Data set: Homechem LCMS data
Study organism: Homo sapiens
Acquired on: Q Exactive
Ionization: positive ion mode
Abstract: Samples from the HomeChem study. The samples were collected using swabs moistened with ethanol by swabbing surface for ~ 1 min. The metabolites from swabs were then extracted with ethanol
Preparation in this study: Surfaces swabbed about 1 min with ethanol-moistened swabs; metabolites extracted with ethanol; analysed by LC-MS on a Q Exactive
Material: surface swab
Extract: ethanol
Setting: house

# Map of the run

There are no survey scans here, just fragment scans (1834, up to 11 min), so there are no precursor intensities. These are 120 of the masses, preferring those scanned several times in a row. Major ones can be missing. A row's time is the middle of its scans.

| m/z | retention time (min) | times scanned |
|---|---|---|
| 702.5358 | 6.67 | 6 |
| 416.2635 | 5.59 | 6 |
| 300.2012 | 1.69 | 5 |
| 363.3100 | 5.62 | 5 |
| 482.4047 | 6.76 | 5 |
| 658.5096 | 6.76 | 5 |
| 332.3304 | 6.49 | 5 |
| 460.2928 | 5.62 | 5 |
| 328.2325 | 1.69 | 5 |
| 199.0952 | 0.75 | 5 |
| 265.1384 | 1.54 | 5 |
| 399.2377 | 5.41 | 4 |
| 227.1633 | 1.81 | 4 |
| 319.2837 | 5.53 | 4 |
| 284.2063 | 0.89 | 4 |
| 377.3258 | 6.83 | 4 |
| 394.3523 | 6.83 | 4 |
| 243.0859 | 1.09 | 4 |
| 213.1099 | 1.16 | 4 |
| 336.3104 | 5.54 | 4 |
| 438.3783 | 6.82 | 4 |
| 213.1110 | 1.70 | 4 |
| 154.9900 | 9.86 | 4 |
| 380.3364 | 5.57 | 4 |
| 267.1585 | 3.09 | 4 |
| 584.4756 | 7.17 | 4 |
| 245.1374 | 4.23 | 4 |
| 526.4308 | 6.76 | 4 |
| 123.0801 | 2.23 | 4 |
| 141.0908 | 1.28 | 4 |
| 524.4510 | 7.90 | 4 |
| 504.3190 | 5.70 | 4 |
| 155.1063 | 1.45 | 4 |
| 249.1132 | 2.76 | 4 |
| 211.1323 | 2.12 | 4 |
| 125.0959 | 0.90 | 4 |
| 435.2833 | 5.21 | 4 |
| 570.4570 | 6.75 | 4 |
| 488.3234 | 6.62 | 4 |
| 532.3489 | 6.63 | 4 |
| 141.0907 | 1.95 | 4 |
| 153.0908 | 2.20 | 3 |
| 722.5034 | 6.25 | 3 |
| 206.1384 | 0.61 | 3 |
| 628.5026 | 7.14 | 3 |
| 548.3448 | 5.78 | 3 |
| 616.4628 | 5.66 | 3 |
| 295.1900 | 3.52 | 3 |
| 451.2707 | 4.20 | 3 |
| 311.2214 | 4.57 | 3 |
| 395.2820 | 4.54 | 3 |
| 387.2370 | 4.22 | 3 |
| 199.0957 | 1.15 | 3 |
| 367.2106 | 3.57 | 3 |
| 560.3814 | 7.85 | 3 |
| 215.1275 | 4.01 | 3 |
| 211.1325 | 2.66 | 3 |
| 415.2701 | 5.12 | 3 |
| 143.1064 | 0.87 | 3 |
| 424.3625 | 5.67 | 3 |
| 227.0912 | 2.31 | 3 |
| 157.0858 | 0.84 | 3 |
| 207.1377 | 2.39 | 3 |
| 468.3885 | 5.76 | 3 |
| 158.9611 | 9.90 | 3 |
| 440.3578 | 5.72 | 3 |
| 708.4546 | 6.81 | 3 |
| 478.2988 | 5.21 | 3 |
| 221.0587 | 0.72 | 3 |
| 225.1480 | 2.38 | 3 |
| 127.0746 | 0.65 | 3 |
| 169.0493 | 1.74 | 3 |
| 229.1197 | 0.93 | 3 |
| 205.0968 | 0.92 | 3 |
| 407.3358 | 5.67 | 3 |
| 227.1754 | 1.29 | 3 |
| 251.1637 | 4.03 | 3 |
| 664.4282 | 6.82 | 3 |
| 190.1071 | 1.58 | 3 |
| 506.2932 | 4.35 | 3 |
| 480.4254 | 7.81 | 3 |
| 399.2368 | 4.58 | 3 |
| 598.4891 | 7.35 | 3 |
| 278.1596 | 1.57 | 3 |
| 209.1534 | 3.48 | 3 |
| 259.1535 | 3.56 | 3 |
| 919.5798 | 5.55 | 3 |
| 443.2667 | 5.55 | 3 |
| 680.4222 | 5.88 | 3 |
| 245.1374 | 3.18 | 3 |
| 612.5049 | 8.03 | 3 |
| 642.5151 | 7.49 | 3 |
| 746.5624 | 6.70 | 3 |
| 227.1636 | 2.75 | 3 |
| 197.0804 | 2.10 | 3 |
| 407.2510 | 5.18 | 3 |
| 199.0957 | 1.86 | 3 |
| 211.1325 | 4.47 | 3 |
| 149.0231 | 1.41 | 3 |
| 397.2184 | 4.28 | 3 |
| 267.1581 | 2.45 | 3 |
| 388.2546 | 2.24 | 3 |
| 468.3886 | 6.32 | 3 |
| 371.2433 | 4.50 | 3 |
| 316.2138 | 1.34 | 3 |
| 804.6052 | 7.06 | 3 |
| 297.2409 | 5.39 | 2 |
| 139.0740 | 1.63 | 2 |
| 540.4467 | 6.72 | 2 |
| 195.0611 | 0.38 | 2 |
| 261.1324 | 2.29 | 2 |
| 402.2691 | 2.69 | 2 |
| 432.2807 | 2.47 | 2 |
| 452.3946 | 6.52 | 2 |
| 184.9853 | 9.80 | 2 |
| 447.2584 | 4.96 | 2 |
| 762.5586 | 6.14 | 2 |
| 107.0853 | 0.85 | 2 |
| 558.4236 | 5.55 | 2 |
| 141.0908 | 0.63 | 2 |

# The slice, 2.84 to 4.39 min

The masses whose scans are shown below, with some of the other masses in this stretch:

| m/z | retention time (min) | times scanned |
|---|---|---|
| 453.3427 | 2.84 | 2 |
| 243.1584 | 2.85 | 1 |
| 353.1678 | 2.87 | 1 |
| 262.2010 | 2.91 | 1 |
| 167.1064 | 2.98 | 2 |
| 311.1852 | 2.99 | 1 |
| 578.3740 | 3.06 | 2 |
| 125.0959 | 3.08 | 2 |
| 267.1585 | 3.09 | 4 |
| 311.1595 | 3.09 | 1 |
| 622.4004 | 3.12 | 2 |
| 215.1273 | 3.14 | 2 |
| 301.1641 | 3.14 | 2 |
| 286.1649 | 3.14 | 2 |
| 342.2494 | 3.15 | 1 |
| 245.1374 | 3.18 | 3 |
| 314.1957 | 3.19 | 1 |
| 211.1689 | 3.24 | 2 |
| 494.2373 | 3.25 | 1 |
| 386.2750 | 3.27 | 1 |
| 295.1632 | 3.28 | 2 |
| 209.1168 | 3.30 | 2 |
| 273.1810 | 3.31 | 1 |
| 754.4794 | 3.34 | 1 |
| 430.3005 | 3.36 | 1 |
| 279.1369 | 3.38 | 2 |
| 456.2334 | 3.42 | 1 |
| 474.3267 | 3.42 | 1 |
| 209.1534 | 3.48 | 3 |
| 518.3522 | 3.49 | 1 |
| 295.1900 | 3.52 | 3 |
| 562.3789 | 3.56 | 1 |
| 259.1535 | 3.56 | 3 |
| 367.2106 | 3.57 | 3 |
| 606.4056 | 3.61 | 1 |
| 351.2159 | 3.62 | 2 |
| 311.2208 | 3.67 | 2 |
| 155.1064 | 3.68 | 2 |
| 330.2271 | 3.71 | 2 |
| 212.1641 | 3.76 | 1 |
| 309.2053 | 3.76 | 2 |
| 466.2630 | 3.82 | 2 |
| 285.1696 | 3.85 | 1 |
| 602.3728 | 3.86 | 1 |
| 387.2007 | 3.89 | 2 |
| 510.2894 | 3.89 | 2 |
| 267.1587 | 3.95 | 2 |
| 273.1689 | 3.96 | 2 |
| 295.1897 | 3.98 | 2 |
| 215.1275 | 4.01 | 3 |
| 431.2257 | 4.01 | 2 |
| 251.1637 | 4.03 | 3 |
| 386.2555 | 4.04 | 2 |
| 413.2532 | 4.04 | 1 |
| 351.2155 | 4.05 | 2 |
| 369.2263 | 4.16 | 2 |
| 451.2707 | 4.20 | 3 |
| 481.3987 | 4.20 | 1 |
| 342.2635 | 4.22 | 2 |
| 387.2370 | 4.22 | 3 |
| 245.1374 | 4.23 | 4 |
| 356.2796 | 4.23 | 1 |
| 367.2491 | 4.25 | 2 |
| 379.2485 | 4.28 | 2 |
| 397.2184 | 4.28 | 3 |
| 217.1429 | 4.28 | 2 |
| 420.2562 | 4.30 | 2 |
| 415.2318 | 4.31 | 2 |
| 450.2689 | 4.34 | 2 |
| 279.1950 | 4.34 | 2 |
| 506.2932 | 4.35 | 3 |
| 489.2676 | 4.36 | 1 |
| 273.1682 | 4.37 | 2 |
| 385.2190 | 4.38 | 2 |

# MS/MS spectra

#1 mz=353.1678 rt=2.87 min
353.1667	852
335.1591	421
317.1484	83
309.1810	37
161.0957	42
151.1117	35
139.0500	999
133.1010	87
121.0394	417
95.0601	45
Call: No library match. No formula scored well. Small ions: 139.0500 C6H7N2O2+, 133.1010 C10H13+.

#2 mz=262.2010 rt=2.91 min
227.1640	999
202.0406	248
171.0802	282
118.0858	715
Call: Composition C13H28NO4+; not identified further. (p = 0.96).
Assigned peaks:
  m/z 118.0858 C5H12NO2+
  m/z 227.1640 C13H23O3+ (H2O + NH3 lost)

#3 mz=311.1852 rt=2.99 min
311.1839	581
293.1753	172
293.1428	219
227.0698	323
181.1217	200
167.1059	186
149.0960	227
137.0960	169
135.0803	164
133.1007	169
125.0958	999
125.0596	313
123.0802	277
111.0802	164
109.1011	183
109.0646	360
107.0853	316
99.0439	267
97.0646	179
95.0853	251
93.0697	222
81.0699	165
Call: Composition C17H27O5+; not identified further. This ion alone may not settle the call. (p = 0.96).
Assigned peaks:
  m/z 81.0699 C6H9+
  m/z 93.0697 C7H9+
  m/z 95.0853 C7H11+
  m/z 97.0646 C6H9O+
  m/z 99.0439 C5H7O2+
  m/z 107.0853 C8H11+
  m/z 109.0646 C7H9O+
  m/z 109.1011 C8H13+
  m/z 111.0802 C7H11O+
  m/z 123.0802 C8H11O+
  m/z 125.0596 C7H9O2+
  m/z 125.0958 C8H13O+
  m/z 133.1007 C10H13+
  m/z 135.0803 C9H11O+
  m/z 137.0960 C9H13O+
  m/z 149.0960 C10H13O+
  m/z 167.1059 C10H15O2+
  m/z 181.1217 C11H17O2+
  m/z 293.1753 C17H25O4+ (H2O lost)
  m/z 311.1839 precursor

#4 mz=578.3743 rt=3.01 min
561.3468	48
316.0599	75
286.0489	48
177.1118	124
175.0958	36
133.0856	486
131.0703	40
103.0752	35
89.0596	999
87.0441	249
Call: C25H56NO13+; most likely C25H52O13 as [M+NH4]+. No structure assigned. (p = 0.98).
Assigned peaks:
  m/z 87.0441 C4H7O2+
  m/z 89.0596 C4H9O2+
  m/z 131.0703 C6H11O3+
  m/z 133.0856 C6H13O3+
  m/z 177.1118 C8H17O4+
  m/z 561.3468 C25H53O13+ (NH3 lost)

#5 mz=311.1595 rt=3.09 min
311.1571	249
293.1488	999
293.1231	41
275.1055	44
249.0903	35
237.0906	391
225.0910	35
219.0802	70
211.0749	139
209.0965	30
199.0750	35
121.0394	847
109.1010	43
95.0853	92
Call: Ion formula probably C15H23N2O5+. The call may need more than this one scan. (p = 0.77).
Assigned peaks:
  m/z 95.0853 C7H11+
  m/z 109.1010 C8H13+
  m/z 121.0394 C6H5N2O+
  m/z 211.0749 C14H11O2+
  m/z 293.1488 C15H21N2O4+ (H2O lost)
  m/z 311.1571 precursor

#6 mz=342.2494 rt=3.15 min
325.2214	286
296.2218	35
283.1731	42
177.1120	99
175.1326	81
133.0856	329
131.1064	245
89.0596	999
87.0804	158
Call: [M+NH4]+ of C15H32O7; best candidate, uncertain: CCCOCCOCCOCCOCCOCCOCCO. (p = 0.64). Class: Organooxygen compounds.
Chance of each structure for C15H32O7 [M+NH4]+:
  CCCOCCOCCOCCOCCOCCOCCO: 0.64
  something else: 0.36
Assigned peaks:
  m/z 87.0804 C5H11O+
  m/z 89.0596 C4H9O2+
  m/z 131.1064 C7H15O2+
  m/z 133.0856 C6H13O3+
  m/z 175.1326 C9H19O3+
  m/z 177.1120 C8H17O4+
  m/z 325.2214 C15H33O7+ (NH3 lost)

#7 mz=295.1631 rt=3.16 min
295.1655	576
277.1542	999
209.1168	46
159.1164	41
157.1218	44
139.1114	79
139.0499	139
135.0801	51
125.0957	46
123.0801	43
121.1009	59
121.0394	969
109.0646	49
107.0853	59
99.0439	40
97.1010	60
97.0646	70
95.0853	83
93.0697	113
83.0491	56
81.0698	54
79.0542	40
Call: C15H23N2O4+; most likely C15H22N2O4 as [M+H]+. No structure assigned. (p = 0.86).
Assigned peaks:
  m/z 79.0542 C6H7+
  m/z 81.0698 C6H9+
  m/z 83.0491 C5H7O+
  m/z 93.0697 C7H9+
  m/z 95.0853 C7H11+
  m/z 97.0646 C6H9O+
  m/z 97.1010 C7H13+
  m/z 107.0853 C8H11+
  m/z 109.0646 C7H9O+
  m/z 121.0394 C6H5N2O+
  m/z 121.1009 C9H13+
  m/z 123.0801 C8H11O+
  m/z 125.0957 C8H13O+
  m/z 135.0801 C9H11O+
  m/z 139.0499 C6H7N2O2+
  m/z 139.1114 C9H15O+
  m/z 157.1218 C9H17O2+
  m/z 159.1164 C12H15+
  m/z 209.1168 C12H17O3+ (C3H6N2O lost)
  m/z 277.1542 C15H21N2O3+ (H2O lost)
  m/z 295.1655 precursor

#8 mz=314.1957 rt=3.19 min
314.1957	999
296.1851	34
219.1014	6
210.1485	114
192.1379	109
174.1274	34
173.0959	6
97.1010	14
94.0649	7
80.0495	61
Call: Ion formula probably C16H28NO5+. This ion alone may not settle the call. (p = 0.66).
Assigned peaks:
  m/z 97.1010 C7H13+
  m/z 192.1379 C12H18NO+
  m/z 210.1485 C12H20NO2+
  m/z 219.1014 C13H15O3+
  m/z 296.1851 C16H26NO4+ (H2O lost)
  m/z 314.1957 precursor

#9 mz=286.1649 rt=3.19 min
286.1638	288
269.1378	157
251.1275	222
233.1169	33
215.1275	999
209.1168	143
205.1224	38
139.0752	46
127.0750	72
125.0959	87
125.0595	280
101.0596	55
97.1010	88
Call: C14H24NO5+; most likely C14H20O5 as [M+NH4]+. No structure assigned. A better scan would help confirm this. (p = 0.88).
Assigned peaks:
  m/z 97.1010 C7H13+
  m/z 101.0596 C5H9O2+
  m/z 125.0595 C7H9O2+
  m/z 125.0959 C8H13O+
  m/z 127.0750 C7H11O2+
  m/z 139.0752 C8H11O2+
  m/z 209.1168 C12H17O3+ (C2H7NO2 lost)
  m/z 215.1275 C11H19O4+ (C3H5NO lost)
  m/z 251.1275 C14H19O4+ (H2O + NH3 lost)
  m/z 269.1378 C14H21O5+ (NH3 lost)
  m/z 286.1638 precursor

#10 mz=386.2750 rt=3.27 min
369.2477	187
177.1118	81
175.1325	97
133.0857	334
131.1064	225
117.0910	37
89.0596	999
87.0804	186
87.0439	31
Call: [M+NH4]+ of C17H36O8; best candidate, uncertain: CCCOCCOCCOCCOCCOCCOCCOCCO. (p = 0.63). Class: Organooxygen compounds.
Chance of each structure for C17H36O8 [M+NH4]+:
  CCCOCCOCCOCCOCCOCCOCCOCCO: 0.63
  CC(C)OCCOCCOCCOCCOCCOCCOCCO: 0.06
  something else: 0.31
Assigned peaks:
  m/z 87.0804 C5H11O+
  m/z 89.0596 C4H9O2+
  m/z 131.1064 C7H15O2+
  m/z 133.0857 C6H13O3+
  m/z 175.1325 C9H19O3+
  m/z 177.1118 C8H17O4+
  m/z 369.2477 C17H37O8+ (NH3 lost)

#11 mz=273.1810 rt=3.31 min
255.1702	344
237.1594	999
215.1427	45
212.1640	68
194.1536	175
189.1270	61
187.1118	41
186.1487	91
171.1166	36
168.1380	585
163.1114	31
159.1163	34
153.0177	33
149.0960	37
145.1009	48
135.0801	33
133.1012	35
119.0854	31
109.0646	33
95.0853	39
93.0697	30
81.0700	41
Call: C13H25N2O4+; most likely C13H24N2O4 as [M+H]+. No structure assigned. A better scan would help confirm this. (p = 0.72).
Assigned peaks:
  m/z 81.0700 C6H9+
  m/z 145.1009 C11H13+
  m/z 168.1380 C10H18NO+
  m/z 186.1487 C10H20NO2+ (C3H5NO2 lost)
  m/z 194.1536 C12H20NO+ (CH5NO3 lost)
  m/z 212.1640 C12H22NO2+ (CH3NO2 lost)
  m/z 237.1594 C13H21N2O2+ (2 H2O lost)
  m/z 255.1702 C13H23N2O3+ (H2O lost)

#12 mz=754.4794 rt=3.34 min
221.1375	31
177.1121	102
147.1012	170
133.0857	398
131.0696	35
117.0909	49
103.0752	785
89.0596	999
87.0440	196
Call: C33H72NO17+; most likely C33H68O17 as [M+NH4]+. No structure assigned. (p = 0.94).
Chance of each structure for C33H68O17 [M+NH4]+:
  COCCOCCOCCOCCOCCOCCOCCOCCOCCOCCOCCOCCOCCOCCOCCOCCO: 0.48
  something else: 0.52
Assigned peaks:
  m/z 87.0440 C4H7O2+
  m/z 89.0596 C4H9O2+
  m/z 103.0752 C5H11O2+
  m/z 117.0909 C6H13O2+
  m/z 133.0857 C6H13O3+
  m/z 147.1012 C7H15O3+
  m/z 177.1121 C8H17O4+

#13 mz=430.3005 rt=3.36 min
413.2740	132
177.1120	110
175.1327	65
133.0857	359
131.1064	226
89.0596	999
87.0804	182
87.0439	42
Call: [M+NH4]+ of C19H40O9; best candidate, uncertain: CCCOCCOCCOCCOCCOCCOCCOCCOCCO. (p = 0.55).
Chance of each structure for C19H40O9 [M+NH4]+:
  CCCOCCOCCOCCOCCOCCOCCOCCOCCO: 0.55
  CC(C)OCCOCCOCCOCCOCCOCCOCCOCCO: 0.07
  something else: 0.38
Assigned peaks:
  m/z 87.0439 C4H7O2+
  m/z 87.0804 C5H11O+
  m/z 89.0596 C4H9O2+
  m/z 131.1064 C7H15O2+
  m/z 133.0857 C6H13O3+
  m/z 175.1327 C9H19O3+
  m/z 177.1120 C8H17O4+
  m/z 413.2740 C19H41O9+ (NH3 lost)

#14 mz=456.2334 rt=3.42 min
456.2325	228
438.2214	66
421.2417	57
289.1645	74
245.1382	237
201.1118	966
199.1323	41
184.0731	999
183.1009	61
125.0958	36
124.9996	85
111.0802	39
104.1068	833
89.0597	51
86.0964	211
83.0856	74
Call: A weak lead: LPC 11:1;O2, C19H38NO9P, [M+H]+. (p = 0.84).
Assigned peaks:
  m/z 83.0856 C6H11+
  m/z 86.0964 C5H12N+
  m/z 89.0597 C4H9O2+
  m/z 104.1068 C5H14NO+
  m/z 124.9996 C2H6O4P+
  m/z 183.1009 C10H15O3+
  m/z 184.0731 C5H15NO4P+
  m/z 199.1323 C11H19O3+
  m/z 201.1118 C10H17O4+
  m/z 245.1382 C12H21O5+
  m/z 289.1645 C14H25O6+
  m/z 456.2325 precursor

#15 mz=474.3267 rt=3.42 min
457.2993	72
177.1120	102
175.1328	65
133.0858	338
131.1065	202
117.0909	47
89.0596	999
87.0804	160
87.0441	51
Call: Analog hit: undecaethylene glycol | OCCOCCOCCOCCOCCOCCOCCOCCOCCOCCOCCO | [M+NH4]+ | delta -46.0055 | -CH2O2. 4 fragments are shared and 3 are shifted. Formula C21H44O10, [M+NH4]+. The link is tentative.
Assigned peaks:
  m/z 87.0441 C4H7O2+
  m/z 87.0804 C5H11O+
  m/z 89.0596 C4H9O2+
  m/z 131.1065 C7H15O2+
  m/z 133.0858 C6H13O3+
  m/z 175.1328 C9H19O3+
  m/z 177.1120 C8H17O4+
  m/z 457.2993 C21H45O10+ (NH3 lost)

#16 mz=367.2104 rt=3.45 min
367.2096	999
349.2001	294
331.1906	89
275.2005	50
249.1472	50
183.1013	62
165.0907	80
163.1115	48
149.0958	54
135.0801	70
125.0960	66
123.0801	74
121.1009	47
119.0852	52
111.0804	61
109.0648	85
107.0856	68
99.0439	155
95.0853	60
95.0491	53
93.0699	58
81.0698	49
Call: Ion formula probably C20H31O6+. (p = 0.86).
Assigned peaks:
  m/z 81.0698 C6H9+
  m/z 93.0699 C7H9+
  m/z 95.0491 C6H7O+
  m/z 95.0853 C7H11+
  m/z 99.0439 C5H7O2+
  m/z 107.0856 C8H11+
  m/z 109.0648 C7H9O+
  m/z 111.0804 C7H11O+
  m/z 119.0852 C9H11+
  m/z 121.1009 C9H13+
  m/z 123.0801 C8H11O+
  m/z 125.0960 C8H13O+
  m/z 135.0801 C9H11O+
  m/z 149.0958 C10H13O+
  m/z 163.1115 C11H15O+
  m/z 165.0907 C10H13O2+
  m/z 183.1013 C10H15O3+
  m/z 249.1472 C15H21O3+
  m/z 275.2005 C18H27O2+ (C2H4O4 lost)
  m/z 331.1906 C20H27O4+ (2 H2O lost)
  m/z 349.2001 C20H29O5+ (H2O lost)
  m/z 367.2096 precursor

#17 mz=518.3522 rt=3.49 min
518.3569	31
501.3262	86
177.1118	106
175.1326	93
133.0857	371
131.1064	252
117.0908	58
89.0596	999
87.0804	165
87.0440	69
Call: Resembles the [M+NH4]+ spectrum of dodecaethylene glycol (OCCOCCOCCOCCOCCOCCOCCOCCOCCOCCOCCOCCO, m/z 564.3590); the precursor differs by -CH2O2. (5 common, 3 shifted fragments) Ion C23H52NO11+, neutral C23H48O11. The link is tentative.
Assigned peaks:
  m/z 87.0440 C4H7O2+
  m/z 87.0804 C5H11O+
  m/z 89.0596 C4H9O2+
  m/z 117.0908 C6H13O2+
  m/z 131.1064 C7H15O2+
  m/z 133.0857 C6H13O3+
  m/z 175.1326 C9H19O3+
  m/z 177.1118 C8H17O4+
  m/z 501.3262 C23H49O11+ (NH3 lost)
  m/z 518.3569 precursor

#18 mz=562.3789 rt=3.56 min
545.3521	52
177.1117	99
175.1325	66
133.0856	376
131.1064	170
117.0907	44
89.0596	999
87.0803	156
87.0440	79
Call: C25H56NO12+; most likely C25H52O12 as [M+NH4]+. No structure assigned. (p = 0.99). Class: Organooxygen compounds.
Chance of each structure for C25H52O12 [M+NH4]+:
  CCCOCCOCCOCCOCCOCCOCCOCCOCCOCCOCCOCCO: 0.43
  CC(C)OCCOCCOCCOCCOCCOCCOCCOCCOCCOCCOCCO: 0.24
  something else: 0.33
Assigned peaks:
  m/z 87.0440 C4H7O2+
  m/z 87.0803 C5H11O+
  m/z 89.0596 C4H9O2+
  m/z 117.0907 C6H13O2+
  m/z 131.1064 C7H15O2+
  m/z 133.0856 C6H13O3+
  m/z 175.1325 C9H19O3+
  m/z 177.1117 C8H17O4+
  m/z 545.3521 C25H53O12+ (NH3 lost)

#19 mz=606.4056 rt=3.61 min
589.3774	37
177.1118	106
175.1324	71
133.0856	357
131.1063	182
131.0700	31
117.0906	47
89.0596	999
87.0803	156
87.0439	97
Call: C27H60NO13+; most likely C27H56O13 as [M+NH4]+. No structure assigned. (p = 0.99). Class: Organooxygen compounds.
Chance of each structure for C27H56O13 [M+NH4]+:
  CCCOCCOCCOCCOCCOCCOCCOCCOCCOCCOCCOCCOCCO: 0.28
  CC(C)OCCOCCOCCOCCOCCOCCOCCOCCOCCOCCOCCOCCO: 0.24
  something else: 0.48
Assigned peaks:
  m/z 87.0439 C4H7O2+
  m/z 87.0803 C5H11O+
  m/z 89.0596 C4H9O2+
  m/z 117.0906 C6H13O2+
  m/z 131.1063 C7H15O2+
  m/z 133.0856 C6H13O3+
  m/z 175.1324 C9H19O3+
  m/z 177.1118 C8H17O4+

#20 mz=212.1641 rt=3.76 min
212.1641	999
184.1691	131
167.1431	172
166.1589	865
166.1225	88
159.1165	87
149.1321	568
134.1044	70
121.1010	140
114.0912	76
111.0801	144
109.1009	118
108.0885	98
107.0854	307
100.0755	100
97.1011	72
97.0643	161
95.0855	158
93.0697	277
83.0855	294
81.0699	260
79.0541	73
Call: Composition C12H22NO2+; not identified further. (p = 1.00).
Assigned peaks:
  m/z 79.0541 C6H7+
  m/z 81.0699 C6H9+
  m/z 83.0855 C6H11+
  m/z 93.0697 C7H9+
  m/z 95.0855 C7H11+
  m/z 97.0643 C6H9O+
  m/z 97.1011 C7H13+
  m/z 100.0755 C5H10NO+
  m/z 107.0854 C8H11+
  m/z 109.1009 C8H13+
  m/z 111.0801 C7H11O+
  m/z 114.0912 C6H12NO+ (C6H10O lost)
  m/z 121.1010 C9H13+ (C3H9NO2 lost)
  m/z 149.1321 C11H17+ (CH5NO2 lost)
  m/z 159.1165 C12H15+ (2 H2O + NH3 lost)
  m/z 166.1225 C10H16NO+ (C2H6O lost)
  m/z 166.1589 C11H20N+ (CH2O2 lost)
  m/z 167.1431 C11H19O+ (CH3NO lost)
  m/z 184.1691 C11H22NO+ (CO lost)
  m/z 212.1641 precursor

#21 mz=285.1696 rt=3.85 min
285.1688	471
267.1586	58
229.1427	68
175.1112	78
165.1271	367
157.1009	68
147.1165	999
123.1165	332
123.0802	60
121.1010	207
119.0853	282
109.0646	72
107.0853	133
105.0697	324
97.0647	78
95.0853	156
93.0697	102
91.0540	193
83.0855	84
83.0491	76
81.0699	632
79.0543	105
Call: Composition C15H25O5+; not identified further. (p = 0.99).
Assigned peaks:
  m/z 79.0543 C6H7+
  m/z 81.0699 C6H9+
  m/z 83.0491 C5H7O+
  m/z 83.0855 C6H11+
  m/z 91.0540 C7H7+
  m/z 93.0697 C7H9+
  m/z 95.0853 C7H11+
  m/z 97.0647 C6H9O+
  m/z 105.0697 C8H9+
  m/z 107.0853 C8H11+
  m/z 109.0646 C7H9O+
  m/z 119.0853 C9H11+
  m/z 121.1010 C9H13+
  m/z 123.0802 C8H11O+
  m/z 123.1165 C9H15+
  m/z 147.1165 C11H15+
  m/z 157.1009 C12H13+
  m/z 165.1271 C11H17O+
  m/z 175.1112 C12H15O+
  m/z 229.1427 C12H21O4+ (C3H4O lost)
  m/z 267.1586 C15H23O4+ (H2O lost)
  m/z 285.1688 precursor

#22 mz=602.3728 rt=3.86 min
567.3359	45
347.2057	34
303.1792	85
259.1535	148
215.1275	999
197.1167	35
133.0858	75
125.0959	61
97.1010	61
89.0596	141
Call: C27H56NO13+; most likely C27H52O13 as [M+NH4]+. No structure assigned. (p = 0.98).
Chance of each structure for C27H52O13 [M+NH4]+:
  O=C(O)CCCCCCCC(=O)OCCOCCOCCOCCOCCOCCOCCOCCOCCO (in silico): 0.15
  O=C(CCCCCCCC(=O)OCCOCCOCCOCCOCCO)OCCOCCOCCOCCO (in silico): 0.07
  something else: 0.78
Assigned peaks:
  m/z 89.0596 C4H9O2+
  m/z 97.1010 C7H13+
  m/z 125.0959 C8H13O+
  m/z 133.0858 C6H13O3+
  m/z 215.1275 C11H19O4+
  m/z 259.1535 C13H23O5+
  m/z 303.1792 C15H27O6+
  m/z 567.3359 C27H51O12+ (H2O + NH3 lost)

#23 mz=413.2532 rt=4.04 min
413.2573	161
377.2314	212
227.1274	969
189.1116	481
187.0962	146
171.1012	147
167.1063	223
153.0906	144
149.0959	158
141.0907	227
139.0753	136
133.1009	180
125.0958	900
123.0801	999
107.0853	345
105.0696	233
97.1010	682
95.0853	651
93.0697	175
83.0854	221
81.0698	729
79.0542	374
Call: Ion formula probably C22H37O7+. May be an in-source fragment. (p = 0.84).
Assigned peaks:
  m/z 79.0542 C6H7+
  m/z 81.0698 C6H9+
  m/z 83.0854 C6H11+
  m/z 93.0697 C7H9+
  m/z 95.0853 C7H11+
  m/z 97.1010 C7H13+
  m/z 105.0696 C8H9+
  m/z 107.0853 C8H11+
  m/z 123.0801 C8H11O+
  m/z 125.0958 C8H13O+
  m/z 133.1009 C10H13+
  m/z 139.0753 C8H11O2+
  m/z 141.0907 C8H13O2+
  m/z 149.0959 C10H13O+
  m/z 153.0906 C9H13O2+
  m/z 167.1063 C10H15O2+
  m/z 171.1012 C9H15O3+
  m/z 187.0962 C9H15O4+
  m/z 189.1116 C9H17O4+
  m/z 227.1274 C12H19O4+
  m/z 377.2314 C22H33O5+ (2 H2O lost)
  m/z 413.2573 precursor

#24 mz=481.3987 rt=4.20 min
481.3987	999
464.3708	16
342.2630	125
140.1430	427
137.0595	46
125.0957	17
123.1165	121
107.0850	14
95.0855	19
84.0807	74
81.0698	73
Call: C28H53N2O4+; most likely C28H52N2O4 as [M+H]+. No structure assigned. (p = 0.97).
Chance of each structure for C28H52N2O4 [M+H]+:
  Bis(2,2,6,6-tetramethyl-4-piperidyl)sebacate, CC1(C)CC(OC(=O)CCCCCCCCC(=O)OC2CC(C)(C)NC(C)(C)C2)CC(C)(C)N1: 0.16
  CC1(C)CC(OC(=O)C(CCCCCCCC(=O)O)C2CC(C)(C)NC(C)(C)C2)CC(C)(C)N1: 0.04
  bis(2,2,4,6-tetramethylpiperidin-4-yl) decanedioate, CC1CC(C)(OC(=O)CCCCCCCCC(=O)OC2(C)CC(C)NC(C)(C)C2)CC(C)(C)N1: 0.03
  bis(2,2,6,6-tetramethylpiperidin-3-yl) decanedioate, CC1(C)CCC(OC(=O)CCCCCCCCC(=O)OC2CCC(C)(C)NC2(C)C)C(C)(C)N1: 0.03
  something else: 0.74
Assigned peaks:
  m/z 81.0698 C6H9+
  m/z 84.0807 C5H10N+
  m/z 95.0855 C7H11+
  m/z 123.1165 C9H15+
  m/z 125.0957 C8H13O+
  m/z 137.0595 C8H9O2+
  m/z 140.1430 C9H18N+
  m/z 342.2630 C19H36NO4+
  m/z 481.3987 precursor

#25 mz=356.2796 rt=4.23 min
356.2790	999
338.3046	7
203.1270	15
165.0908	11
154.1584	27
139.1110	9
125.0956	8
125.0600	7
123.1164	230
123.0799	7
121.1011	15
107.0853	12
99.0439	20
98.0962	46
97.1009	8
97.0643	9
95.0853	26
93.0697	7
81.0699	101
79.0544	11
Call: [M+H]+ of C20H37NO4; a weak lead is CN1C(C)(C)CC(OC(=O)CCCCCCCCC(=O)O)CC1(C)C or something close to it. (p = 0.51).
Chance of each structure for C20H37NO4 [M+H]+:
  CN1C(C)(C)CC(OC(=O)CCCCCCCCC(=O)O)CC1(C)C: 0.23
  CN1CCC(OC(=O)CCCCCCCCC(=O)O)C(C)(C)C1(C)C: 0.09
  CN1C(C)(C)CCC(OC(=O)CCCCCCCCC(=O)O)C1(C)C: 0.04
  something else: 0.64
Assigned peaks:
  m/z 79.0544 C6H7+
  m/z 81.0699 C6H9+
  m/z 95.0853 C7H11+
  m/z 98.0962 C6H12N+
  m/z 99.0439 C5H7O2+
  m/z 107.0853 C8H11+
  m/z 121.1011 C9H13+
  m/z 123.1164 C9H15+
  m/z 154.1584 C10H20N+
  m/z 165.0908 C10H13O2+
  m/z 203.1270 C10H19O4+
  m/z 356.2790 precursor

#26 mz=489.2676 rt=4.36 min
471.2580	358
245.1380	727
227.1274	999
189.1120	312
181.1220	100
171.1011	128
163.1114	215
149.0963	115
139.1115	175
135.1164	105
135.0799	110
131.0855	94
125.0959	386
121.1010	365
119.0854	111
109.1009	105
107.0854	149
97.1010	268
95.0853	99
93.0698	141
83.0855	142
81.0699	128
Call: Composition C24H41O10+; not identified further. (p = 0.98).
Assigned peaks:
  m/z 81.0699 C6H9+
  m/z 83.0855 C6H11+
  m/z 93.0698 C7H9+
  m/z 95.0853 C7H11+
  m/z 97.1010 C7H13+
  m/z 107.0854 C8H11+
  m/z 109.1009 C8H13+
  m/z 119.0854 C9H11+
  m/z 121.1010 C9H13+
  m/z 125.0959 C8H13O+
  m/z 131.0855 C10H11+
  m/z 135.0799 C9H11O+
  m/z 135.1164 C10H15+
  m/z 139.1115 C9H15O+
  m/z 149.0963 C10H13O+
  m/z 163.1114 C11H15O+
  m/z 171.1011 C9H15O3+
  m/z 181.1220 C11H17O2+
  m/z 189.1120 C9H17O4+
  m/z 227.1274 C12H19O4+
  m/z 245.1380 C12H21O5+
  m/z 471.2580 C24H39O9+ (H2O lost)

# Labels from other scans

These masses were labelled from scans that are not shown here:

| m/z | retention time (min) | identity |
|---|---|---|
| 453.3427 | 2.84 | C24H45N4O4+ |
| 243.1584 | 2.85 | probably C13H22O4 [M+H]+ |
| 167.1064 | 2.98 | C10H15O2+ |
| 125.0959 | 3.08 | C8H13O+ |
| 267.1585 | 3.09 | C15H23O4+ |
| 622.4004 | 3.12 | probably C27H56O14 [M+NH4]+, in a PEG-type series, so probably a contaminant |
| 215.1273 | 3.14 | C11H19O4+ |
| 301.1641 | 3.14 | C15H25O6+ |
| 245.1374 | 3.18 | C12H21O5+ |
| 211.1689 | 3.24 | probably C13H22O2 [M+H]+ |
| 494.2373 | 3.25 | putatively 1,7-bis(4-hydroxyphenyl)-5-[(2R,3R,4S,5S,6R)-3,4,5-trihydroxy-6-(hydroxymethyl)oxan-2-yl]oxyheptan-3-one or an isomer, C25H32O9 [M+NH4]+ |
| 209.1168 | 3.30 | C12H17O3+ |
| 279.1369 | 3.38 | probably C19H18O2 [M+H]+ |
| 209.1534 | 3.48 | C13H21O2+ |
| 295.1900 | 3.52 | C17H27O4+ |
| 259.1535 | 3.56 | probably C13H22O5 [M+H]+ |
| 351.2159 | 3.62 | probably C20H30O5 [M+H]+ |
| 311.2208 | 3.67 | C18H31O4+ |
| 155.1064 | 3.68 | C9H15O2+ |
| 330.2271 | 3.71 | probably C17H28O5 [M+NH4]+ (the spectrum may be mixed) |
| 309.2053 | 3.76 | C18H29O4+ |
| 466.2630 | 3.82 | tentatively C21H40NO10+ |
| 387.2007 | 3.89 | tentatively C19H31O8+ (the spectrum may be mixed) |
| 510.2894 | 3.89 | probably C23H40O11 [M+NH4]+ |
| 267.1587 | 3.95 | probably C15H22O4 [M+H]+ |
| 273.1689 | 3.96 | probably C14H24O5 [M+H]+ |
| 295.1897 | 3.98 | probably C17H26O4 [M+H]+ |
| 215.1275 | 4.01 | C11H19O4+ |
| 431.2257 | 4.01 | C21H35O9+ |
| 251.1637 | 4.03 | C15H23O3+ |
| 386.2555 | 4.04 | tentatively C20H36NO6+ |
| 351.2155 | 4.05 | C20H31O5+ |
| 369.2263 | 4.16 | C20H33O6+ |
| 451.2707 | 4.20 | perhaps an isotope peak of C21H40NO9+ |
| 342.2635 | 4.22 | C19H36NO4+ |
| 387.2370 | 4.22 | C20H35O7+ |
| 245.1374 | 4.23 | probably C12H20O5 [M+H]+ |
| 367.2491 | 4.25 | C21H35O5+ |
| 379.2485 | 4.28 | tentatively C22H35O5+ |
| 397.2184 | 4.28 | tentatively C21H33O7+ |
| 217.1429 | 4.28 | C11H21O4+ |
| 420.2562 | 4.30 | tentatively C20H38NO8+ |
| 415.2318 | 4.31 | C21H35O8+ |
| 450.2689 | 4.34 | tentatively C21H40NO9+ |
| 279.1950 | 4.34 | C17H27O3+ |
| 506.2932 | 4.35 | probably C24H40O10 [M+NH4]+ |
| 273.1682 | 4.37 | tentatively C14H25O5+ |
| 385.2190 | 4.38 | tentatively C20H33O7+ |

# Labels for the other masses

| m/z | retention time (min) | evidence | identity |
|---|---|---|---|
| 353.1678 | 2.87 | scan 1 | unlabelled |
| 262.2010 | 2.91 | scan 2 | C13H28NO4+ |
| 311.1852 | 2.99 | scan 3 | probably C17H27O5+ |
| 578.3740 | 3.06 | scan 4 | probably C25H52O13 [M+NH4]+, in a PEG-type series, so probably a contaminant |
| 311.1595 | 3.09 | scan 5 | tentatively C15H23N2O5+ |
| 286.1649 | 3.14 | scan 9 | probably C14H20O5 [M+NH4]+ |
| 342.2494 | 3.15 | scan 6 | tentatively CCCOCCOCCOCCOCCOCCOCCO, C15H32O7 [M+NH4]+, usually a lab contaminant |
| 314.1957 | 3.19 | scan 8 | tentatively C16H28NO5+ |
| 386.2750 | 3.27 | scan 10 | tentatively CCCOCCOCCOCCOCCOCCOCCOCCO, C17H36O8 [M+NH4]+, usually a lab contaminant |
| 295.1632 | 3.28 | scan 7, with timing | probably C15H22N2O4 [M+H]+, though it may just be [M+Na]+ of the molecule that gives 273.1810 (C13H24N2O4) |
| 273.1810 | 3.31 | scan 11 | probably C13H24N2O4 [M+H]+ |
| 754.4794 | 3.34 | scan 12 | probably C33H68O17 [M+NH4]+, in a PEG-type series, so probably a contaminant |
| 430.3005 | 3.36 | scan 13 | tentatively CCCOCCOCCOCCOCCOCCOCCOCCOCCO, C19H40O9 [M+NH4]+, usually a lab contaminant |
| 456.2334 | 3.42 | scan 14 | tentatively LPC 11:1;O2, C19H38NO9P [M+H]+ |
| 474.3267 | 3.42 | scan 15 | probably C21H44O10 [M+NH4]+, in a PEG-type series, so probably a contaminant |
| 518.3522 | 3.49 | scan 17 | probably C23H48O11 [M+NH4]+, in a PEG-type series, so probably a contaminant |
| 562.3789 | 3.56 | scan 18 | probably C25H52O12 [M+NH4]+, in a PEG-type series, so probably a contaminant |
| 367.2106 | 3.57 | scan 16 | tentatively C20H31O6+ |
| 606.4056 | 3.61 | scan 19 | probably C27H56O13 [M+NH4]+, in a PEG-type series, so probably a contaminant |
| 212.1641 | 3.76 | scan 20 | C12H22NO2+ |
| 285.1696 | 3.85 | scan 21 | C15H25O5+ |
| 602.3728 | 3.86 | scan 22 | probably C27H52O13 [M+NH4]+ |
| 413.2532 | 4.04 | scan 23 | tentatively C22H37O7+ |
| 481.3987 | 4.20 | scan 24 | probably C28H52N2O4 [M+H]+ |
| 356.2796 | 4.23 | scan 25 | tentatively CN1C(C)(C)CC(OC(=O)CCCCCCCCC(=O)O)CC1(C)C or an isomer, C20H37NO4 [M+H]+, usually a lab contaminant |
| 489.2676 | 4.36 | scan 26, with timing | probably [M+H]+ of the molecule that gives 506.2932 (C24H40O10) |

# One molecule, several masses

- At 4.35 min, 2 masses probably come from one molecule, C24H40O10: 506.2932 [M+NH4]+ and 489.2676 [M+H]+.